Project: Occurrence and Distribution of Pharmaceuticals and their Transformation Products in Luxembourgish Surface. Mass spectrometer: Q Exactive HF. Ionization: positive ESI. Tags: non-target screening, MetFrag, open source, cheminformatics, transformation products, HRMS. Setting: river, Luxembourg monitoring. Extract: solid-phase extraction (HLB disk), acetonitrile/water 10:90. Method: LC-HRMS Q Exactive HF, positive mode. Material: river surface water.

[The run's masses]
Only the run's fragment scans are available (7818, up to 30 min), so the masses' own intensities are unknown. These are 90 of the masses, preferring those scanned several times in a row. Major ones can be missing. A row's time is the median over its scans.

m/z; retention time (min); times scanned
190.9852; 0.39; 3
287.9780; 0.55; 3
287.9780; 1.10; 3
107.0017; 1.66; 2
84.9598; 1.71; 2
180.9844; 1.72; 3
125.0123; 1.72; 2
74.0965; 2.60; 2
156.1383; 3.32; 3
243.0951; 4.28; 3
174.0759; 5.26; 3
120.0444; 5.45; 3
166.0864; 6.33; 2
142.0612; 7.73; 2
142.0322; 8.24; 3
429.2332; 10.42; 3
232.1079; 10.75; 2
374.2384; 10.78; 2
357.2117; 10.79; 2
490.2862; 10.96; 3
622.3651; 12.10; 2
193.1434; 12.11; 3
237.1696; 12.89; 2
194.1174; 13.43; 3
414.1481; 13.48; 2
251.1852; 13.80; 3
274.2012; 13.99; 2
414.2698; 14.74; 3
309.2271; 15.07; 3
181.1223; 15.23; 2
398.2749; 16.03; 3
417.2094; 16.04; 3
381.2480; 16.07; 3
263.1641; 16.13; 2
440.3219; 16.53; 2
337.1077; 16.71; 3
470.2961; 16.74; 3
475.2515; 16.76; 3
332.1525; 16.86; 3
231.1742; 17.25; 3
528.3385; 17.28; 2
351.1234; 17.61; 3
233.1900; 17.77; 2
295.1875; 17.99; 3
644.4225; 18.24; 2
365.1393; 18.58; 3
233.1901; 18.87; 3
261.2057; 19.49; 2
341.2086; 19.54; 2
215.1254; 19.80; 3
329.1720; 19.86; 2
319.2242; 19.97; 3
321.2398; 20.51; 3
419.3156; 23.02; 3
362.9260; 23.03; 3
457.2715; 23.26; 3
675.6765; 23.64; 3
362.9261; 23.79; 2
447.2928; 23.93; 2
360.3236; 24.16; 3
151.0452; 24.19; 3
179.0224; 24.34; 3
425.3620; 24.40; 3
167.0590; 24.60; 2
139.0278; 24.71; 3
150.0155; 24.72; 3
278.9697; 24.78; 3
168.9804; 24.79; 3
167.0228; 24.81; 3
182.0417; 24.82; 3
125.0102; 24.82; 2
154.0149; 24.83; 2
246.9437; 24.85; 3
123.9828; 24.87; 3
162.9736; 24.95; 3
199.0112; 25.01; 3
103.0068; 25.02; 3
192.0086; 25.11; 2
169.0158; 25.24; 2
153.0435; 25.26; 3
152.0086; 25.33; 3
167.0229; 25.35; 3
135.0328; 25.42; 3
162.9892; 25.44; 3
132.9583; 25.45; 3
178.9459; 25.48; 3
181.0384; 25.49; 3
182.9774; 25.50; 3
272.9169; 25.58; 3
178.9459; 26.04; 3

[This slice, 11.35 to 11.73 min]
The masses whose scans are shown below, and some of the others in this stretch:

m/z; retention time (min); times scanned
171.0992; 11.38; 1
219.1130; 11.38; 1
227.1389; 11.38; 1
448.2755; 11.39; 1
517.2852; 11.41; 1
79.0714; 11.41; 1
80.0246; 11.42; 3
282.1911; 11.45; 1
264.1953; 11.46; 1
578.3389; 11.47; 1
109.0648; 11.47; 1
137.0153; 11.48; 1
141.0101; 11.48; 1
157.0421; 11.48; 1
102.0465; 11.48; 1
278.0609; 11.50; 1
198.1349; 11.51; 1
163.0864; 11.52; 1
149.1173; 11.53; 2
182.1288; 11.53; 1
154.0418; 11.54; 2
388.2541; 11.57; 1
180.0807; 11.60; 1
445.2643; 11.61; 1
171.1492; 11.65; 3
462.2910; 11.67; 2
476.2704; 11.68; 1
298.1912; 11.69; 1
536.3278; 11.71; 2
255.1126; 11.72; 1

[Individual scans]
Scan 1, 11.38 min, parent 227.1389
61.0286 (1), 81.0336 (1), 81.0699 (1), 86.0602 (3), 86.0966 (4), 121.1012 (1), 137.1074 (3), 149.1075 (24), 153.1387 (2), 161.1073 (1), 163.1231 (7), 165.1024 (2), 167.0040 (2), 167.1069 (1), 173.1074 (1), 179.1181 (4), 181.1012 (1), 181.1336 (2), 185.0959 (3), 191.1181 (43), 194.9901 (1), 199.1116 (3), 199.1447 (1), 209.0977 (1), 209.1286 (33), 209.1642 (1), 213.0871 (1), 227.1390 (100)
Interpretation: Ion C11H19N2O3+, likely [M+H]+ of C11H18N2O3; structure open.
Assigned peaks: 227.1390 = C11H19N2O3+ precursor; 209.1286 = C11H17N2O2+ (H2O lost); 191.1181 = C11H15N2O+ (2 H2O lost); 181.1336 = C10H17N2O+ (CH2O2 lost); 179.1181 = C10H15N2O+ (CH4O2 lost); 165.1024 = C9H13N2O+ (C2H6O2 lost); 163.1231 = C10H15N2+ (CH2O2 + H2O lost); 153.1387 = C9H17N2+ (C2H2O3 lost); 149.1075 = C9H13N2+ (C2H6O3 lost); 137.1074 = C8H13N2+ (C3H6O3 lost); 86.0966 = C5H12N+ (C6H7NO3 lost); 86.0602 = C4H8NO+ (C7H11NO2 lost)
Possible structures for C11H18N2O3 [M+H]+ (probability): Cc1nc(C)c(CC(O)C(O)CO)nc1C (in silico) 12%; something else 88%

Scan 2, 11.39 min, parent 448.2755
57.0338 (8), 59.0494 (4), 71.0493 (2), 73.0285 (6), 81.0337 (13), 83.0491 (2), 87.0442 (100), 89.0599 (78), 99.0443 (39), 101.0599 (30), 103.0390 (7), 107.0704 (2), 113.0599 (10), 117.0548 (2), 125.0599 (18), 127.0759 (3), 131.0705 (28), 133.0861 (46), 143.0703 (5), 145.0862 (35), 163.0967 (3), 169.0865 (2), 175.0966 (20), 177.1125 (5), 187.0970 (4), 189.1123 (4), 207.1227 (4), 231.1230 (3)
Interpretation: Ion C18H42NO11+, likely [M+NH4]+ of C18H38O11; structure open.
Assigned peaks: 207.1227 = C9H19O5+; 187.0970 = C9H15O4+; 177.1125 = C8H17O4+; 175.0966 = C8H15O4+; 145.0862 = C7H13O3+; 143.0703 = C7H11O3+; 133.0861 = C6H13O3+; 131.0705 = C6H11O3+; 125.0599 = C7H9O2+; 113.0599 = C6H9O2+; 103.0390 = C4H7O3+; 101.0599 = C5H9O2+; 99.0443 = C5H7O2+; 89.0599 = C4H9O2+; 87.0442 = C4H7O2+; 81.0337 = C5H5O+; 73.0285 = C3H5O2+; 59.0494 = C3H7O+; 57.0338 = C3H5O+

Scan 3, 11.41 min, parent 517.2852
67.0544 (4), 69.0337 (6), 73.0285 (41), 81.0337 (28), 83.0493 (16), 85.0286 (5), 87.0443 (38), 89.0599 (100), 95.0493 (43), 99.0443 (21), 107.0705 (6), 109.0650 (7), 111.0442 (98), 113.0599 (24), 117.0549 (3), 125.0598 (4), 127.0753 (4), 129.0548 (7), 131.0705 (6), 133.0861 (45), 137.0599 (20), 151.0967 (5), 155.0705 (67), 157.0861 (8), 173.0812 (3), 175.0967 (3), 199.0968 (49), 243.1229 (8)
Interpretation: Tentative formulas, best first: C22H45O13+, score 0.87. Top candidate: [M+H]+ of C22H44O13. Assuming C22H45O13+: peaks explained: 243.1229 C12H19O5+, 199.0968 C10H15O4+, 157.0861 C8H13O3+, 155.0705 C8H11O3+, 151.0967 C6H15O4+, 137.0599 C8H9O2+, 133.0861 C6H13O3+, 131.0705 C6H11O3+, 129.0548 C6H9O3+, 127.0753 C7H11O2+, 113.0599 C6H9O2+, 111.0442 C6H7O2+, 109.0650 C7H9O+, 107.0705 C4H11O3+, 99.0443 C5H7O2+, 95.0493 C6H7O+, 89.0599 C4H9O2+, 87.0443 C4H7O2+, 85.0286 C4H5O2+, 83.0493 C5H7O+, 81.0337 C5H5O+, 73.0285 C3H5O2+, 69.0337 C4H5O+, 67.0544 C5H7+.

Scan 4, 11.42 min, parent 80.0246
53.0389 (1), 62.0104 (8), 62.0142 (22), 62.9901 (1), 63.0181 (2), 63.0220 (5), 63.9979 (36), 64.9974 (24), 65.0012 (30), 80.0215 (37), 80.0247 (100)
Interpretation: The ion is C2H7OS+. The selected precursor is its M+1 isotope peak.

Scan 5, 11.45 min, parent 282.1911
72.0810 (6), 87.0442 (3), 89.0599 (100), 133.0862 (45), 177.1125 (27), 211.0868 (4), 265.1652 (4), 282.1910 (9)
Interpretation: The ion is C12H28NO6+. Class: Organooxygen compounds.
Assigned peaks: 282.1910 = C12H28NO6+ precursor; 177.1125 = C8H17O4+ (C4H11NO2 lost); 133.0862 = C6H13O3+ (C6H15NO3 lost); 89.0599 = C4H9O2+ (C8H19NO4 lost)

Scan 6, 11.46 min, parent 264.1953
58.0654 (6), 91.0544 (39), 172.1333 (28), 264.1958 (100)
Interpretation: Ion C16H26NO2+, likely [M]+ of C16H26NO2; structure open.
Assigned peaks: 264.1958 = C16H26NO2+ precursor; 172.1333 = C9H18NO2+ (C7H8 lost); 91.0544 = C7H7+ (C9H19NO2 lost); 58.0654 = C3H8N+
Possible structures (probability): COC(=O)CCCCC[N+](C)(C)Cc1ccccc1 as [M]+ (in silico) 21%; methyl 6-[benzyl(ethyl)amino]hexanoate, CCN(CCCCCC(=O)OC)Cc1ccccc1 as [M+H]+ 9%; something else 70%

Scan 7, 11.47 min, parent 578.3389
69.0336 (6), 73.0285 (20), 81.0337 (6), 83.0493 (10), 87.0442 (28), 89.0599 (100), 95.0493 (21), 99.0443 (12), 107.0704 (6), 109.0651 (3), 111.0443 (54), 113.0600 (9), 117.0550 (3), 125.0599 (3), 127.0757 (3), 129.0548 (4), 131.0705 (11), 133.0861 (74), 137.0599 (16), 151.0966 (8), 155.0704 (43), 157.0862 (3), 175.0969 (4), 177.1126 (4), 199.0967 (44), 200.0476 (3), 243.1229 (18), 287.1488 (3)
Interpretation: Ion C24H52NO14+, likely [M+NH4]+ of C24H48O14; structure open. Class: Organooxygen compounds.
Assigned peaks: 243.1229 = C12H19O5+; 199.0967 = C10H15O4+; 177.1126 = C8H17O4+; 155.0704 = C8H11O3+; 151.0966 = C6H15O4+; 137.0599 = C8H9O2+; 133.0861 = C6H13O3+; 131.0705 = C6H11O3+; 129.0548 = C6H9O3+; 113.0600 = C6H9O2+; 111.0443 = C6H7O2+; 107.0704 = C4H11O3+; 99.0443 = C5H7O2+; 95.0493 = C6H7O+; 89.0599 = C4H9O2+; 87.0442 = C4H7O2+; 83.0493 = C5H7O+; 81.0337 = C5H5O+; 73.0285 = C3H5O2+; 69.0336 = C4H5O+

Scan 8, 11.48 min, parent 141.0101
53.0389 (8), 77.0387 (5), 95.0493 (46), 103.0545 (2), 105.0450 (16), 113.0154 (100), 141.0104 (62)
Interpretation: Ion C7H6ClO+, likely [M+H]+ of C7H5ClO; structure open. Class: Benzene and substituted derivatives.
Assigned peaks: 141.0104 = C7H6ClO+ precursor; 113.0154 = C6H6Cl+ (CO lost); 77.0387 = C6H5+ (CHClO lost); 53.0389 = C4H5+ (C3HClO lost)
Possible structures for C7H5ClO [M+H]+ (probability): 4-Chlorobenzaldehyde, O=Cc1ccc(Cl)cc1 41%; 2-Chlorobenzaldehyde, O=Cc1ccccc1Cl 13%; 3-chlorobenzaldehyde, O=Cc1cccc(Cl)c1 10%; something else 36%

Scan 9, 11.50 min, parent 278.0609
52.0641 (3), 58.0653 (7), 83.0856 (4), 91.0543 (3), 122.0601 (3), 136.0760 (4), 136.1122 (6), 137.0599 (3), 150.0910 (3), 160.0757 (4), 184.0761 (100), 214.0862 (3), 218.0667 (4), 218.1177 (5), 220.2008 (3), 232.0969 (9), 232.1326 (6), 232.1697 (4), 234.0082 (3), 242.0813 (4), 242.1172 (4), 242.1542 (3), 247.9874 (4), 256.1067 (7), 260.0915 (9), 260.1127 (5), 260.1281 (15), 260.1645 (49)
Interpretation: By mass alone: 58.0653 C3H8N+.

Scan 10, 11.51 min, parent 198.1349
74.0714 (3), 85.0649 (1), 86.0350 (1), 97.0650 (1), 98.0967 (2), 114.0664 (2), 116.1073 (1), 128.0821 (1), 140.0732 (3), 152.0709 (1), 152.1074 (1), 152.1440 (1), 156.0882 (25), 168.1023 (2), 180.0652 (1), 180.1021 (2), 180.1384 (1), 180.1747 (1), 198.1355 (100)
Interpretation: [M+H]+ of C8H15N5O, probably Atrazine-2-hydroxy, CCNc1nc(O)nc(NC(C)C)n1. Class: Triazines.
Assigned peaks: 198.1355 = C8H16N5O+ precursor; 156.0882 = C5H10N5O+ (C3H6 lost); 128.0821 = C5H10N3O+ (C3H6N2 lost); 116.1073 = C6H14NO+ (C2H2N4 lost); 114.0664 = C4H8N3O+ (C4H8N2 lost); 98.0967 = C6H12N+ (C2H4N4O lost); 85.0649 = C5H9O+ (C3H7N5 lost)
Possible structures for C8H15N5O [M+H]+ (probability): Atrazine-2-hydroxy, CCNc1nc(O)nc(NC(C)C)n1 79%; something else 21%

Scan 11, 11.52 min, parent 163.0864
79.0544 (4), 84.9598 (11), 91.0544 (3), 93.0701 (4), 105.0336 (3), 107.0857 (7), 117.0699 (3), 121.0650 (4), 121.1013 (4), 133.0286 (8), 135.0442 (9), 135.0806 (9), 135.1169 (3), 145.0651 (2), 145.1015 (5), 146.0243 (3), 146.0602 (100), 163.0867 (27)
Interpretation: Ion C9H11N2O+, likely [M+H]+ of C9H10N2O; structure open.
Assigned peaks: 163.0867 = C9H11N2O+ precursor; 146.0602 = C9H8NO+ (NH3 lost); 121.0650 = C8H9O+ (CH2N2 lost); 107.0857 = C8H11+ (CN2O lost)

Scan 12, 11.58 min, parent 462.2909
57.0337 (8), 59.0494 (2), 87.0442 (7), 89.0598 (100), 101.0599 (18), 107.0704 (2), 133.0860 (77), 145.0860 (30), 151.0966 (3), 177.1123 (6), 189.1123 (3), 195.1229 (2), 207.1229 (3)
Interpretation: Ion C19H44NO11+, likely [M+NH4]+ of C19H40O11; structure open. Class: Glycerolipids.
Assigned peaks: 177.1123 = C8H17O4+; 145.0860 = C7H13O3+; 133.0860 = C6H13O3+; 101.0599 = C5H9O2+; 89.0598 = C4H9O2+; 87.0442 = C4H7O2+; 57.0337 = C3H5O+
Possible structures for C19H40O11 [M+NH4]+ (probability): OCCOCCOCCOCCOCC(O)COCCOCCOCCOCCO (in silico) 6%; OCCOCCOCCOCCOCCOCC(O)COCCOCCOCCO (in silico) 5%; something else 89%

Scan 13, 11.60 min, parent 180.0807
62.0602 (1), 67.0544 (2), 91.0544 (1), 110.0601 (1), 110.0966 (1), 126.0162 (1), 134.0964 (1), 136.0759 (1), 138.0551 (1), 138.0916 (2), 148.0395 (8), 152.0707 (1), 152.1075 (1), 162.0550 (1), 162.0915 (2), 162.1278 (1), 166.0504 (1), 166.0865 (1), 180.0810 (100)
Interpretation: By mass alone: 62.0602 C2H8NO+.

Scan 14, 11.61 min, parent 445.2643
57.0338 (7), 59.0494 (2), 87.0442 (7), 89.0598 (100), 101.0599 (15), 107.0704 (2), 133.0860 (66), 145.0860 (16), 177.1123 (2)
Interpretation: Comes out with scan 12, and together they fit one molecule, C19H40O11, as [M+NH4]+ there and [M+H]+ here. That would make the ion C19H41O11+.
Assigned peaks: 145.0860 = C7H13O3+; 133.0860 = C6H13O3+; 101.0599 = C5H9O2+; 89.0598 = C4H9O2+; 87.0442 = C4H7O2+; 57.0338 = C3H5O+

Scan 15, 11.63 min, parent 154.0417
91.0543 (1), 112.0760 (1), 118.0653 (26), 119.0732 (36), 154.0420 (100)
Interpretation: The ion is C8H9ClN+.
Assigned peaks: 154.0420 = C8H9ClN+ precursor; 119.0732 = C8H9N+•; 118.0653 = C8H8N+ (HCl lost); 91.0543 = C7H7+ (CH2ClN lost)
Possible structures for C8H8ClN [M+H]+ (probability): 5-chloro-2,3-dihydro-1H-indole, Clc1ccc2c(c1)CCN2 12%; 4-chloro-2,3-dihydro-1H-indole, Clc1cccc2c1CCN2 8%; 7-chloro-2,3-dihydro-1H-indole, Clc1cccc2c1NCC2 7%; 6-chloro-2,3-dihydro-1H-indole, Clc1ccc2c(c1)NCC2 3%; something else 70%

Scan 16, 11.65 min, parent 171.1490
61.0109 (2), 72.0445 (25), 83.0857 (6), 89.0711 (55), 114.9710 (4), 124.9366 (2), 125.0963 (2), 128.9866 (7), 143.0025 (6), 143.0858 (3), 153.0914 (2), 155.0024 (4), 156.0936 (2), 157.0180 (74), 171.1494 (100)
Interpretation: Best ion formula, uncertain: C9H19N2O+.
Assigned peaks: 171.1494 = C9H19N2O+ precursor; 89.0711 = C3H9N2O+ (C6H10 lost); 83.0857 = C6H11+ (C3H8N2O lost); 72.0445 = C3H6NO+ (C6H13N lost)

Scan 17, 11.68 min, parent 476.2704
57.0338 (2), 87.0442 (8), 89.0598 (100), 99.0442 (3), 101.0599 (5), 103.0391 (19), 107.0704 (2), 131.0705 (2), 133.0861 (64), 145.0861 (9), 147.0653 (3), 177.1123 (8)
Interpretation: Ion C19H42NO12+, likely [M+NH4]+ of C19H38O12; structure open.
Assigned peaks: 177.1123 = C8H17O4+; 145.0861 = C7H13O3+; 133.0861 = C6H13O3+; 103.0391 = C4H7O3+; 101.0599 = C5H9O2+; 89.0598 = C4H9O2+; 87.0442 = C4H7O2+

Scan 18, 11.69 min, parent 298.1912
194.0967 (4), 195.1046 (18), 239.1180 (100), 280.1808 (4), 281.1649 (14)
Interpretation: [M+H]+ of C18H23N3O, probably mono-isopropyl-disopyramide, CC(C)NCCC(C(N)=O)(c1ccccc1)c1ccccn1. Class: Pyridines and derivatives.
Assigned peaks: 281.1649 = C18H21N2O+ (NH3 lost); 280.1808 = C18H22N3+ (H2O lost); 239.1180 = C15H15N2O+ from *CCC(C(N)=O)(c1ccccc1)c1ccccn1; 195.1046 = C14H13N+•; 194.0967 = C14H12N+ (C4H12N2O lost)
Possible structures for C18H23N3O [M+H]+ (probability): mono-isopropyl-disopyramide, CC(C)NCCC(C(N)=O)(c1ccccc1)c1ccccn1 79%; something else 21%

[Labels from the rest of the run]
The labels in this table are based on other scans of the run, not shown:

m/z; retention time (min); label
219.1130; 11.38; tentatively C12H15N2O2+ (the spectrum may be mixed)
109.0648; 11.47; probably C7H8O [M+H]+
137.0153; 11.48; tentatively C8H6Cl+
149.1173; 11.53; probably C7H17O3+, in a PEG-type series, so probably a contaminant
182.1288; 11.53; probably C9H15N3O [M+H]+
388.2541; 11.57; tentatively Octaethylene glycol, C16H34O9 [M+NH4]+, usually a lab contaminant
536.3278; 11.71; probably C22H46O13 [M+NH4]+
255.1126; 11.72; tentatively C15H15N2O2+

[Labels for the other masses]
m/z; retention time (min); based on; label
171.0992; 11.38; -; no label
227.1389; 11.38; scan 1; probably C11H18N2O3 [M+H]+
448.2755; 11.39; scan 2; probably C18H38O11 [M+NH4]+
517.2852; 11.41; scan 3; no label
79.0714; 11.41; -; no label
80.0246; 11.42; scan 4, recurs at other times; perhaps an isotope peak of C2H7OS+ (perhaps background, or a peak's tail)
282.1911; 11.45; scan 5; C12H28NO6+
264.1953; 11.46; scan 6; probably C16H26NO2 [M]+
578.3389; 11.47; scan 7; probably C24H48O14 [M+NH4]+
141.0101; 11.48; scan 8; probably C7H5ClO [M+H]+
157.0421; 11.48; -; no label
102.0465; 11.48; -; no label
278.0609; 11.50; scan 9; no label
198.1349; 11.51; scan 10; likely Atrazine-2-hydroxy, C8H15N5O [M+H]+
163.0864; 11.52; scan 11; probably C9H10N2O [M+H]+
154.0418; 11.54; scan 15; C8H9ClN+
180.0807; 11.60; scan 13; no label
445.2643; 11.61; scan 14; probably C19H40O11 [M+H]+, in a PEG-type series, so probably a contaminant
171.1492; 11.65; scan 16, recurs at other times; tentatively C9H19N2O+ (perhaps background, or a peak's tail)
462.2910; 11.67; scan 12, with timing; probably [M+NH4]+ of the molecule that gives 445.2643 (C19H40O11), in a PEG-type series, so probably a contaminant
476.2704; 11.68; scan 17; probably C19H38O12 [M+NH4]+
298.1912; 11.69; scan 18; likely mono-isopropyl-disopyramide, C18H23N3O [M+H]+

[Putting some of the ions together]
- At 11.61 min, 2 masses probably come from one molecule, C19H40O11, in a PEG-type series, so probably a contaminant: 445.2643 [M+H]+ and 462.2910 [M+NH4]+.